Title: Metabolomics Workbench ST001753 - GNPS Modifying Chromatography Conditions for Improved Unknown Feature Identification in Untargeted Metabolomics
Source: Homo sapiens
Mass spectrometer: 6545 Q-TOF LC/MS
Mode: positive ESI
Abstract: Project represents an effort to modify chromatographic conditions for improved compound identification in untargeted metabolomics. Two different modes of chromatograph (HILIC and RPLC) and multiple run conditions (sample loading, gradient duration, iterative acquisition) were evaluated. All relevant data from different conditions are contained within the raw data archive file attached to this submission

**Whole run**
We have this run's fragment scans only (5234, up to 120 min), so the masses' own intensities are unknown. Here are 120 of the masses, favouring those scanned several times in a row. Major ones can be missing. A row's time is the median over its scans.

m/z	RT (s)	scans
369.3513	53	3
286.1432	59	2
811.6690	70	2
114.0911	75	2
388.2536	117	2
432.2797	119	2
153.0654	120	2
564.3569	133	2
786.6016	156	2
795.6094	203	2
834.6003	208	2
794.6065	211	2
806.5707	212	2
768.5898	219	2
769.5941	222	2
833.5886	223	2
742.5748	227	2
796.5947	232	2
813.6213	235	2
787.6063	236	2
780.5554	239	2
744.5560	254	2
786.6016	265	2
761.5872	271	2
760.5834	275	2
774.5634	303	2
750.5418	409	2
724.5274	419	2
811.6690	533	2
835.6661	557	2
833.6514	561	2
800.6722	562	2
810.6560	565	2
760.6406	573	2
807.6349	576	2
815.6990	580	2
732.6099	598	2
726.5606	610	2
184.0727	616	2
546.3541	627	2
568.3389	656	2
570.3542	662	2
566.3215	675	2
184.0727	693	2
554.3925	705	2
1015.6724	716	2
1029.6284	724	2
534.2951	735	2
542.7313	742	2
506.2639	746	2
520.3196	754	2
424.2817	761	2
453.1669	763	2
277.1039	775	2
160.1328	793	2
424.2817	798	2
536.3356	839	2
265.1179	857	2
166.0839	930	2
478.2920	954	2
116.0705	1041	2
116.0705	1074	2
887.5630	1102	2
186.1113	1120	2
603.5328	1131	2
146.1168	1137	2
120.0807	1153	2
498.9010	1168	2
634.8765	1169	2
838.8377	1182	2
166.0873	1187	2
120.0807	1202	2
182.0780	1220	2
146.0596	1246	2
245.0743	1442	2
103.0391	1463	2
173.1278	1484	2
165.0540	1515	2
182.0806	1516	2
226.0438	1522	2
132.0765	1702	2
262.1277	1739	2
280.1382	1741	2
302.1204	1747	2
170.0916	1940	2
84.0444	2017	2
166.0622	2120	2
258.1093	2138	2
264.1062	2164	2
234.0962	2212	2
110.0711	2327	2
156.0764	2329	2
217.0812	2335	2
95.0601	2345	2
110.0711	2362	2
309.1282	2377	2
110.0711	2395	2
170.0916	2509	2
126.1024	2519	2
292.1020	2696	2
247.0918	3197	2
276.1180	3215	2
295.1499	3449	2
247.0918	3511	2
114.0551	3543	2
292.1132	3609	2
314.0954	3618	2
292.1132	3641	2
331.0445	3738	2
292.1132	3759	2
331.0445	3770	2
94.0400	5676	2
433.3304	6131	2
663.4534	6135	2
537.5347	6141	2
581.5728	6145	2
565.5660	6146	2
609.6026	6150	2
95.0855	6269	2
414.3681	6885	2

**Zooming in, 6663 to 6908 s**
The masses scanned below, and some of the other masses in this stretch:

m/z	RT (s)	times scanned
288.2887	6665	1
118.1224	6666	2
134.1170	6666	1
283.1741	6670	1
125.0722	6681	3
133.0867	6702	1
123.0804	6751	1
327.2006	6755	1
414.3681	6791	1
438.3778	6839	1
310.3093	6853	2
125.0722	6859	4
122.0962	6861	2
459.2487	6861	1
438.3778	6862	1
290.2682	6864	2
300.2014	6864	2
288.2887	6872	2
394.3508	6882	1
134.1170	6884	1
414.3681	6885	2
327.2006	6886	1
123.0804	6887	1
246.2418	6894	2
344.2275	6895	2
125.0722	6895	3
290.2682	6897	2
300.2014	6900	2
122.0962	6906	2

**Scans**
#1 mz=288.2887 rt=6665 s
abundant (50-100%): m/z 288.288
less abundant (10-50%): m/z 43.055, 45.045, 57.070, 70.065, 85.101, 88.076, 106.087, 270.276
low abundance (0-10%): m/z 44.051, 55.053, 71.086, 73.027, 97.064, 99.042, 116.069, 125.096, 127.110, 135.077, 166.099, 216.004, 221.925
The ion is C17H38NO2+. Confidence 0.98.
Peaks: 288.288 = precursor; 125.096 = C8H13O+; 97.064 = C6H9O+; 85.101 = C6H13+; 71.086 = C5H11+; 57.070 = C4H9+; 55.053 = C4H7+

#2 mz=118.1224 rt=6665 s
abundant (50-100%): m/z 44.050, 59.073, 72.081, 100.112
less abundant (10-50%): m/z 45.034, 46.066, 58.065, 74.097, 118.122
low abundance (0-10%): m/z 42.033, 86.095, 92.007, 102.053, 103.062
Neutral formula C6H15NO ([M+H]+); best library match N,N-Diethylethanolamine, SMILES CCN(CC)CCO. (Organic nitrogen compounds / Organonitrogen compounds).
Peaks: 118.122 = precursor; 100.112 = C6H14N+ (loss of H2O); 74.097 = C4H12N+ (loss of C2H4O); 72.081 = C4H10N+ (loss of C2H6O); 58.065 = C3H8N+ (loss of C3H8O); 46.066 = C2H8N+ (loss of C4H8O); 45.034 = C2H5O+ (loss of C4H11N); 44.050 = C2H6N+ (loss of C4H10O)

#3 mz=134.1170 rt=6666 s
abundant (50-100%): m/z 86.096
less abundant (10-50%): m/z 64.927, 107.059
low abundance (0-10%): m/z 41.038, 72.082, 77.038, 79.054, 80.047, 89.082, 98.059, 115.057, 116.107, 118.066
C6H16NO2+; most likely C6H15NO2 as [M+H]+. No structure assigned. Confidence 0.94.
Peaks: 116.107 = C6H14NO+ (loss of H2O); 86.096 = C5H12N+ (loss of CH4O2)

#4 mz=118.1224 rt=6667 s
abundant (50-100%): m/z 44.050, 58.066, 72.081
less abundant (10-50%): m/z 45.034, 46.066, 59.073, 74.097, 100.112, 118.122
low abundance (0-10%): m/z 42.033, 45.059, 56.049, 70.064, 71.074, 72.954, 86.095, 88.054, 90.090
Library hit: N,N-Diethylethanolamine; C6H15NO; [M+H]+; CCN(CC)CCO. Belongs to Organonitrogen compounds.
Peaks: 118.122 = precursor; 100.112 = C6H14N+ (loss of H2O); 74.097 = C4H12N+ (loss of C2H4O); 72.081 = C4H10N+ (loss of C2H6O); 70.064 = C4H8N+; 58.066 = C3H8N+ (loss of C3H8O); 56.049 = C3H6N+; 46.066 = C2H8N+ (loss of C4H8O); 45.034 = C2H5O+ (loss of C4H11N); 44.050 = C2H6N+ (loss of C4H10O)

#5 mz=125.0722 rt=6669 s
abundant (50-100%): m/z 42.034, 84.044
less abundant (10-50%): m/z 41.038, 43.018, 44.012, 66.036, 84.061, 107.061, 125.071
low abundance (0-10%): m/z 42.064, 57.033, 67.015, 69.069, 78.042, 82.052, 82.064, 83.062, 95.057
The ion is C6H9N2O+. Confidence 0.91.
Peaks: 125.071 = precursor; 107.061 = C6H7N2+ (loss of H2O); 84.044 = C4H6NO+ (loss of C2H3N); 82.064 = C5H8N+ (loss of HNCO); 69.069 = C5H9+ (loss of CN2O); 57.033 = C3H5O+ (loss of C3H4N2); 44.012 = CH2NO+ (loss of C5H7N); 43.018 = C2H3O+ (loss of C4H6N2); 42.034 = C2H4N+ (loss of C4H5NO); 41.038 = C3H5+ (loss of C3H4N2O)

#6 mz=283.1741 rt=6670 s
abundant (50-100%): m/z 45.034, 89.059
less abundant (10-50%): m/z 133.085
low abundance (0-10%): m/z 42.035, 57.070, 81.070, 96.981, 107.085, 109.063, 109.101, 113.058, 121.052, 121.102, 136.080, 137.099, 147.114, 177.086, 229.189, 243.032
[M+H]+ of C12H26O7: Hexaethylene glycol, OCCOCCOCCOCCOCCOCCO, or an isomer much like it. Confidence 0.93. Likely class: Organooxygen compounds.
Possible structures for C12H26O7 [M+H]+ (probability): Hexaethylene glycol, OCCOCCOCCOCCOCCOCCO, p=47%; none of these, p=53%
Peaks: 133.085 = C6H13O3+ (loss of C6H14O4); 89.059 = C4H9O2+ (loss of C8H18O5); 81.070 = C6H9+; 57.070 = C4H9+; 45.034 = C2H5O+

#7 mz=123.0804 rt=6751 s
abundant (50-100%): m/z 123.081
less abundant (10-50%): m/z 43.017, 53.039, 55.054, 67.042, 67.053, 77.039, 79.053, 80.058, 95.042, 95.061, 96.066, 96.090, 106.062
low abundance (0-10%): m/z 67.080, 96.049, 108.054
C8H11O+; most likely C8H10O as [M+H]+. No structure assigned.

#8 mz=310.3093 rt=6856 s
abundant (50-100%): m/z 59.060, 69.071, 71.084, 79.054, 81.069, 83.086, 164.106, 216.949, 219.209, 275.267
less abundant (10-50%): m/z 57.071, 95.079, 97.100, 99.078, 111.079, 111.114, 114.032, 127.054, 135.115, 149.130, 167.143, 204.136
Best ion formula, uncertain: C20H40NO+. Much of the strong signal is not assigned to this ion.

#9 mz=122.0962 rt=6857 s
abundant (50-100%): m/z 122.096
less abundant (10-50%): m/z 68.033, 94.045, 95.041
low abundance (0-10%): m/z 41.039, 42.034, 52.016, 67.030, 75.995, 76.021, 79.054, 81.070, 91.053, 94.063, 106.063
C8H12N+; most likely C8H11N as [M+H]+. No structure assigned.

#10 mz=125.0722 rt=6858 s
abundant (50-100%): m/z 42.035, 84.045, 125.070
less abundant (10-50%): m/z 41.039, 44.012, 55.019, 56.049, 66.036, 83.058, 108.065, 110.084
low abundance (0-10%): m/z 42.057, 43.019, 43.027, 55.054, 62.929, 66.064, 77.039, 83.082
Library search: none. No formula scored well. Low-mass fragments fit 84.045 C4H6NO+, 56.049 C3H6N+, 55.054 C4H7+, 42.035 C2H4N+, 41.039 C3H5+. Commonly read as 84.045 (glutamate or glutamine fragment), though other structures fit.

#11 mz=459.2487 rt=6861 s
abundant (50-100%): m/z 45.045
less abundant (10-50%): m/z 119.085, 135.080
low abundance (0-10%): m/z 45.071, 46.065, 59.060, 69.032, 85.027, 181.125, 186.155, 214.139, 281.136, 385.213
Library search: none. No formula scored well. Low-mass fragments fit 119.085 C9H11+, 59.060 C2H7N2+, 46.065 C2H8N+.

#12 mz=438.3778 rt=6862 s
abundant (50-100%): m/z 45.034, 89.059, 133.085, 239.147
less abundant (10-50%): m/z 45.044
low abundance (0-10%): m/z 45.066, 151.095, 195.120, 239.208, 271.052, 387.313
Tentatively 2-[2-[2-[2-(2-tridecoxyethoxy)ethoxy]ethoxy]ethoxy]ethanol, CCCCCCCCCCCCCOCCOCCOCCOCCOCCO or a related isomer (C23H48O6, [M+NH4]+). Confidence 0.52. Likely class: Organooxygen compounds.
Possible structures for C23H48O6 [M+NH4]+ (probability): 2-[2-[2-[2-(2-tridecoxyethoxy)ethoxy]ethoxy]ethoxy]ethanol, CCCCCCCCCCCCCOCCOCCOCCOCCOCCO, p=19%; CCCCCCCCCCCC(C)OCCOCCOCCOCCOCCO (in silico), p=5%; none of these, p=76%
Peaks: 239.147 = C10H23O6+ (loss of C13H29N); 151.095 = C6H15O4+; 45.034 = C2H5O+

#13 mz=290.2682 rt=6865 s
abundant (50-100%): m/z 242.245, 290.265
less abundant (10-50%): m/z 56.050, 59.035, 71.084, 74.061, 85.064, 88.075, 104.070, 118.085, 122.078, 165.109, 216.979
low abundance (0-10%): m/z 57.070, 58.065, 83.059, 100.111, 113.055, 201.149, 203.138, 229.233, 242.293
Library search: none. No formula scored well. Low-mass fragments fit 118.085 C5H12NO2+, 104.070 C4H10NO2+, 100.111 C6H14N+, 88.075 C4H10NO+, 58.065 C3H8N+, 57.070 C4H9+, 56.050 C3H6N+.

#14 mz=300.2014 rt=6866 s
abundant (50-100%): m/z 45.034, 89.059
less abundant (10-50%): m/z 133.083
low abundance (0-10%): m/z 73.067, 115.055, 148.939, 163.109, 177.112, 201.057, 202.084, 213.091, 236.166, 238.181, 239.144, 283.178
Best ion formula, uncertain: C12H30NO7+. Another ion of the same compound would help confirm this.

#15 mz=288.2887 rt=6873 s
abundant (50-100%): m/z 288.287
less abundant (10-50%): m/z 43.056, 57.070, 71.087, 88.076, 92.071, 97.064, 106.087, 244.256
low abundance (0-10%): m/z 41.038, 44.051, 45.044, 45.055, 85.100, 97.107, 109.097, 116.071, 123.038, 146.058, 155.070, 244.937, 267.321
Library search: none. Formula candidates: C17H38NO2+ 0.56. Assuming C17H38NO2+: assigned product ions: 106.087 C4H12NO2+, 97.064 C6H9O+, 92.071 C3H10NO2+, 88.076 C4H10NO+, 57.070 C4H9+, 41.038 C3H5+.

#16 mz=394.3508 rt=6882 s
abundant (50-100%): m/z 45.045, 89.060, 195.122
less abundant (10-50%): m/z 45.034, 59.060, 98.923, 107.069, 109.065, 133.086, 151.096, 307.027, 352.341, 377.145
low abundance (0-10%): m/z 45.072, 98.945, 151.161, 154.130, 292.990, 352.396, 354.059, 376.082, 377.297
Best ion formula, uncertain: C21H48NO5+. A better scan would help confirm this. Confidence 0.68.
Possible structures for C21H44O5 [M+NH4]+ (probability): 2-[2-[2-(2-tridecoxyethoxy)ethoxy]ethoxy]ethanol, CCCCCCCCCCCCCOCCOCCOCCOCCO, p=27%; none of these, p=73%
Peaks: 195.122 = C8H19O5+ (loss of C13H29N); 151.096 = C6H15O4+; 109.065 = C7H9O+; 107.069 = C4H11O3+; 45.034 = C2H5O+

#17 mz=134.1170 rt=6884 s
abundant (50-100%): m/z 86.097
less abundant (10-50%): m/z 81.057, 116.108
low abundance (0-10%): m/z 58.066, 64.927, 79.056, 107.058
C6H16NO2+; most likely C6H15NO2 as [M+H]+. No structure assigned. Confidence 0.89.
Peaks: 86.097 = C5H12N+ (loss of CH4O2); 58.066 = C3H8N+ (loss of C3H8O2)

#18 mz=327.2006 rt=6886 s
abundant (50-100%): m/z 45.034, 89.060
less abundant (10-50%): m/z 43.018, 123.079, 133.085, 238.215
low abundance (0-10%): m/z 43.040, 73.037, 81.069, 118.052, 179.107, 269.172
Likely heptaethylene glycol, OCCOCCOCCOCCOCCOCCOCCO or a close isomer (C14H30O8, [M+H]+). Confidence 0.82. Likely class: Organooxygen compounds.
Possible structures for C14H30O8 [M+H]+ (probability): heptaethylene glycol, OCCOCCOCCOCCOCCOCCOCCO, p=45%; none of these, p=55%
Peaks: 123.079 = C8H11O+; 89.060 = C4H9O2+; 45.034 = C2H5O+; 43.018 = C2H3O+

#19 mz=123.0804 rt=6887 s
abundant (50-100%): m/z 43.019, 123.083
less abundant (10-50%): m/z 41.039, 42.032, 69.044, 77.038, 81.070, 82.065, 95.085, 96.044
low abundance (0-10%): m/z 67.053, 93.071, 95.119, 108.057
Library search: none. No formula scored well. Mass differences fit CO to 95.085, C2H2O to 81.070, C2H6O to 77.038. Low-mass fragments fit 95.085 C7H11+, 82.065 C5H8N+, 81.070 C6H9+, 69.044 C3H5N2+, 41.039 C3H5+.

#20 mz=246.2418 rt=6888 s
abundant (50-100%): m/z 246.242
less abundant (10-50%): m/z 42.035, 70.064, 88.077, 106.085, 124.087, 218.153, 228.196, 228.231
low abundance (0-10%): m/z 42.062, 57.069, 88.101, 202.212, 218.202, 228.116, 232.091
The ion is C14H32NO2+. A better scan would help confirm this.

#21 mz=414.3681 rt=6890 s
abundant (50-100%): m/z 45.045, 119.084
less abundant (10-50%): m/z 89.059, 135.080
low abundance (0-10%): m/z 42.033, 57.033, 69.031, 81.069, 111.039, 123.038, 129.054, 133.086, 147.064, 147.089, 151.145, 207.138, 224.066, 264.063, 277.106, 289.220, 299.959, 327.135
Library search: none. Formula candidates: C23H48N3O3+ 0.41. Low-mass fragments fit 119.084 C9H11+, 89.059 C4H9O2+, 81.069 C6H9+.

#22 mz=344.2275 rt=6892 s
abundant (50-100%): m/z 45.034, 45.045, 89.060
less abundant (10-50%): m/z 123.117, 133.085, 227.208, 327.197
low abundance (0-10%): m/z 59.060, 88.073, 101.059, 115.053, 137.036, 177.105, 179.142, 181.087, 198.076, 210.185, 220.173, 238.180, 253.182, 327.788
The ion is C14H34NO8+. A better scan would help confirm this.

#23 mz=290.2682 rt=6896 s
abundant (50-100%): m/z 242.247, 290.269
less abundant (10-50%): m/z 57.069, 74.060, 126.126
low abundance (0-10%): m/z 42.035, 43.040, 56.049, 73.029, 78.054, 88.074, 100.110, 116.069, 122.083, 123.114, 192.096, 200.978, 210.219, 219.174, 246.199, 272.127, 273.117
C16H36NO3+; most likely C16H35NO3 as [M+H]+. No structure assigned. Confidence 0.76.
Peaks: 290.269 = precursor; 242.247 = C15H32NO+ (loss of CH4O2); 78.054 = C2H8NO2+; 74.060 = C3H8NO+; 73.029 = C3H5O2+; 57.069 = C4H9+; 56.049 = C3H6N+

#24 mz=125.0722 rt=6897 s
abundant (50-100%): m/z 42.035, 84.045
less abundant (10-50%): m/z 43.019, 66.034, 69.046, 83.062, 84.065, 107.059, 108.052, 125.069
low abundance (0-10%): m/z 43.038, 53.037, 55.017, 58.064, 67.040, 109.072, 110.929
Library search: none. No formula scored well. Mass differences fit C2H2O to 83.062. Low-mass fragments fit 84.045 C4H6NO+, 66.034 C4H4N+, 43.019 C2H3O+. Commonly read as 84.045 (glutamate or glutamine fragment), though other structures fit.

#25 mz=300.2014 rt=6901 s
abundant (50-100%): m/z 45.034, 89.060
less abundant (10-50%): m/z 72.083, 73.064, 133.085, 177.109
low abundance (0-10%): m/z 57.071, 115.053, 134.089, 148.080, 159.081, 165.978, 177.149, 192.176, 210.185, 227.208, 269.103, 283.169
Likely Hexaethylene glycol, OCCOCCOCCOCCOCCOCCO (C12H26O7, [M+NH4]+). Confidence 0.89.
Possible structures for C12H26O7 [M+NH4]+ (probability): Hexaethylene glycol, OCCOCCOCCOCCOCCOCCO, p=89%; none of these, p=11%
Peaks: 133.085 = C6H13O3+; 89.060 = C4H9O2+; 73.064 = C4H9O+; 45.034 = C2H5O+

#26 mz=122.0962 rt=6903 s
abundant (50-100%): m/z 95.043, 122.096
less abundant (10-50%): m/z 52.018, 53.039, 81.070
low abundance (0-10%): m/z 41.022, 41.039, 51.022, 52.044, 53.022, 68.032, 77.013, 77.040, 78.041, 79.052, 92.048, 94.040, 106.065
C8H12N+; most likely C8H11N as [M+H]+. No structure assigned.

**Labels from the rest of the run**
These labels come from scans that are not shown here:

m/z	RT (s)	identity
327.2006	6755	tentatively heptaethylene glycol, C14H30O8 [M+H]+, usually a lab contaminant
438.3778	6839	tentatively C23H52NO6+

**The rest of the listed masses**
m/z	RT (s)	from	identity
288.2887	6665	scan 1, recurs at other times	C17H38NO2+ (perhaps background, or a peak's tail)
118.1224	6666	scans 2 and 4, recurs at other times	putatively N,N-Diethylethanolamine, C6H15NO [M+H]+, usually a lab contaminant (perhaps background, or a peak's tail)
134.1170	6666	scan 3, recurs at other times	probably C6H15NO2 [M+H]+ (perhaps background, or a peak's tail)
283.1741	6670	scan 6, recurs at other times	Hexaethylene glycol or an isomer, C12H26O7 [M+H]+, usually a lab contaminant (perhaps background, or a peak's tail)
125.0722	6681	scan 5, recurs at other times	C6H9N2O+ (perhaps background, or a peak's tail)
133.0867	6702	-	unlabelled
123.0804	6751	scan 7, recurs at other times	probably C8H10O [M+H]+ (perhaps background, or a peak's tail)
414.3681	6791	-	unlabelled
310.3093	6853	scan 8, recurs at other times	tentatively C20H40NO+ (the spectrum may be mixed) (perhaps background, or a peak's tail)
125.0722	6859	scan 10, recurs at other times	unlabelled (perhaps background, or a peak's tail)
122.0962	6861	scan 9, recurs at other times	probably C8H11N [M+H]+ (perhaps background, or a peak's tail)
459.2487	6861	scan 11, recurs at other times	unlabelled (perhaps background, or a peak's tail)
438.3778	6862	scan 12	tentatively 2-[2-[2-[2-(2-tridecoxyethoxy)ethoxy]ethoxy]ethoxy]ethanol or an isomer, C23H48O6 [M+NH4]+, usually a lab contaminant
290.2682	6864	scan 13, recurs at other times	unlabelled (perhaps background, or a peak's tail)
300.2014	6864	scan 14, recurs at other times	tentatively C12H30NO7+ (perhaps background, or a peak's tail)
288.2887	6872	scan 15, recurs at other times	unlabelled (perhaps background, or a peak's tail)
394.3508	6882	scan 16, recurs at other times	tentatively C21H48NO5+ (perhaps background, or a peak's tail)
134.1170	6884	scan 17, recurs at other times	probably C6H15NO2 [M+H]+ (perhaps background, or a peak's tail)
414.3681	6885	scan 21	unlabelled
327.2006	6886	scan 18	likely heptaethylene glycol or an isomer, C14H30O8 [M+H]+, usually a lab contaminant
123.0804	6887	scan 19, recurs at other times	unlabelled (perhaps background, or a peak's tail)
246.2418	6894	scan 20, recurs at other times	probably C14H32NO2+ (perhaps background, or a peak's tail)
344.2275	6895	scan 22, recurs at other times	probably C14H34NO8+ (perhaps background, or a peak's tail)
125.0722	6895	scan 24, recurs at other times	unlabelled (perhaps background, or a peak's tail)
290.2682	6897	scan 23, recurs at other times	probably C16H35NO3 [M+H]+ (perhaps background, or a peak's tail)
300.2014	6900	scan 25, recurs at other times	likely Hexaethylene glycol, C12H26O7 [M+NH4]+, usually a lab contaminant (perhaps background, or a peak's tail)
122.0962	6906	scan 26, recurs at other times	probably C8H11N [M+H]+ (perhaps background, or a peak's tail)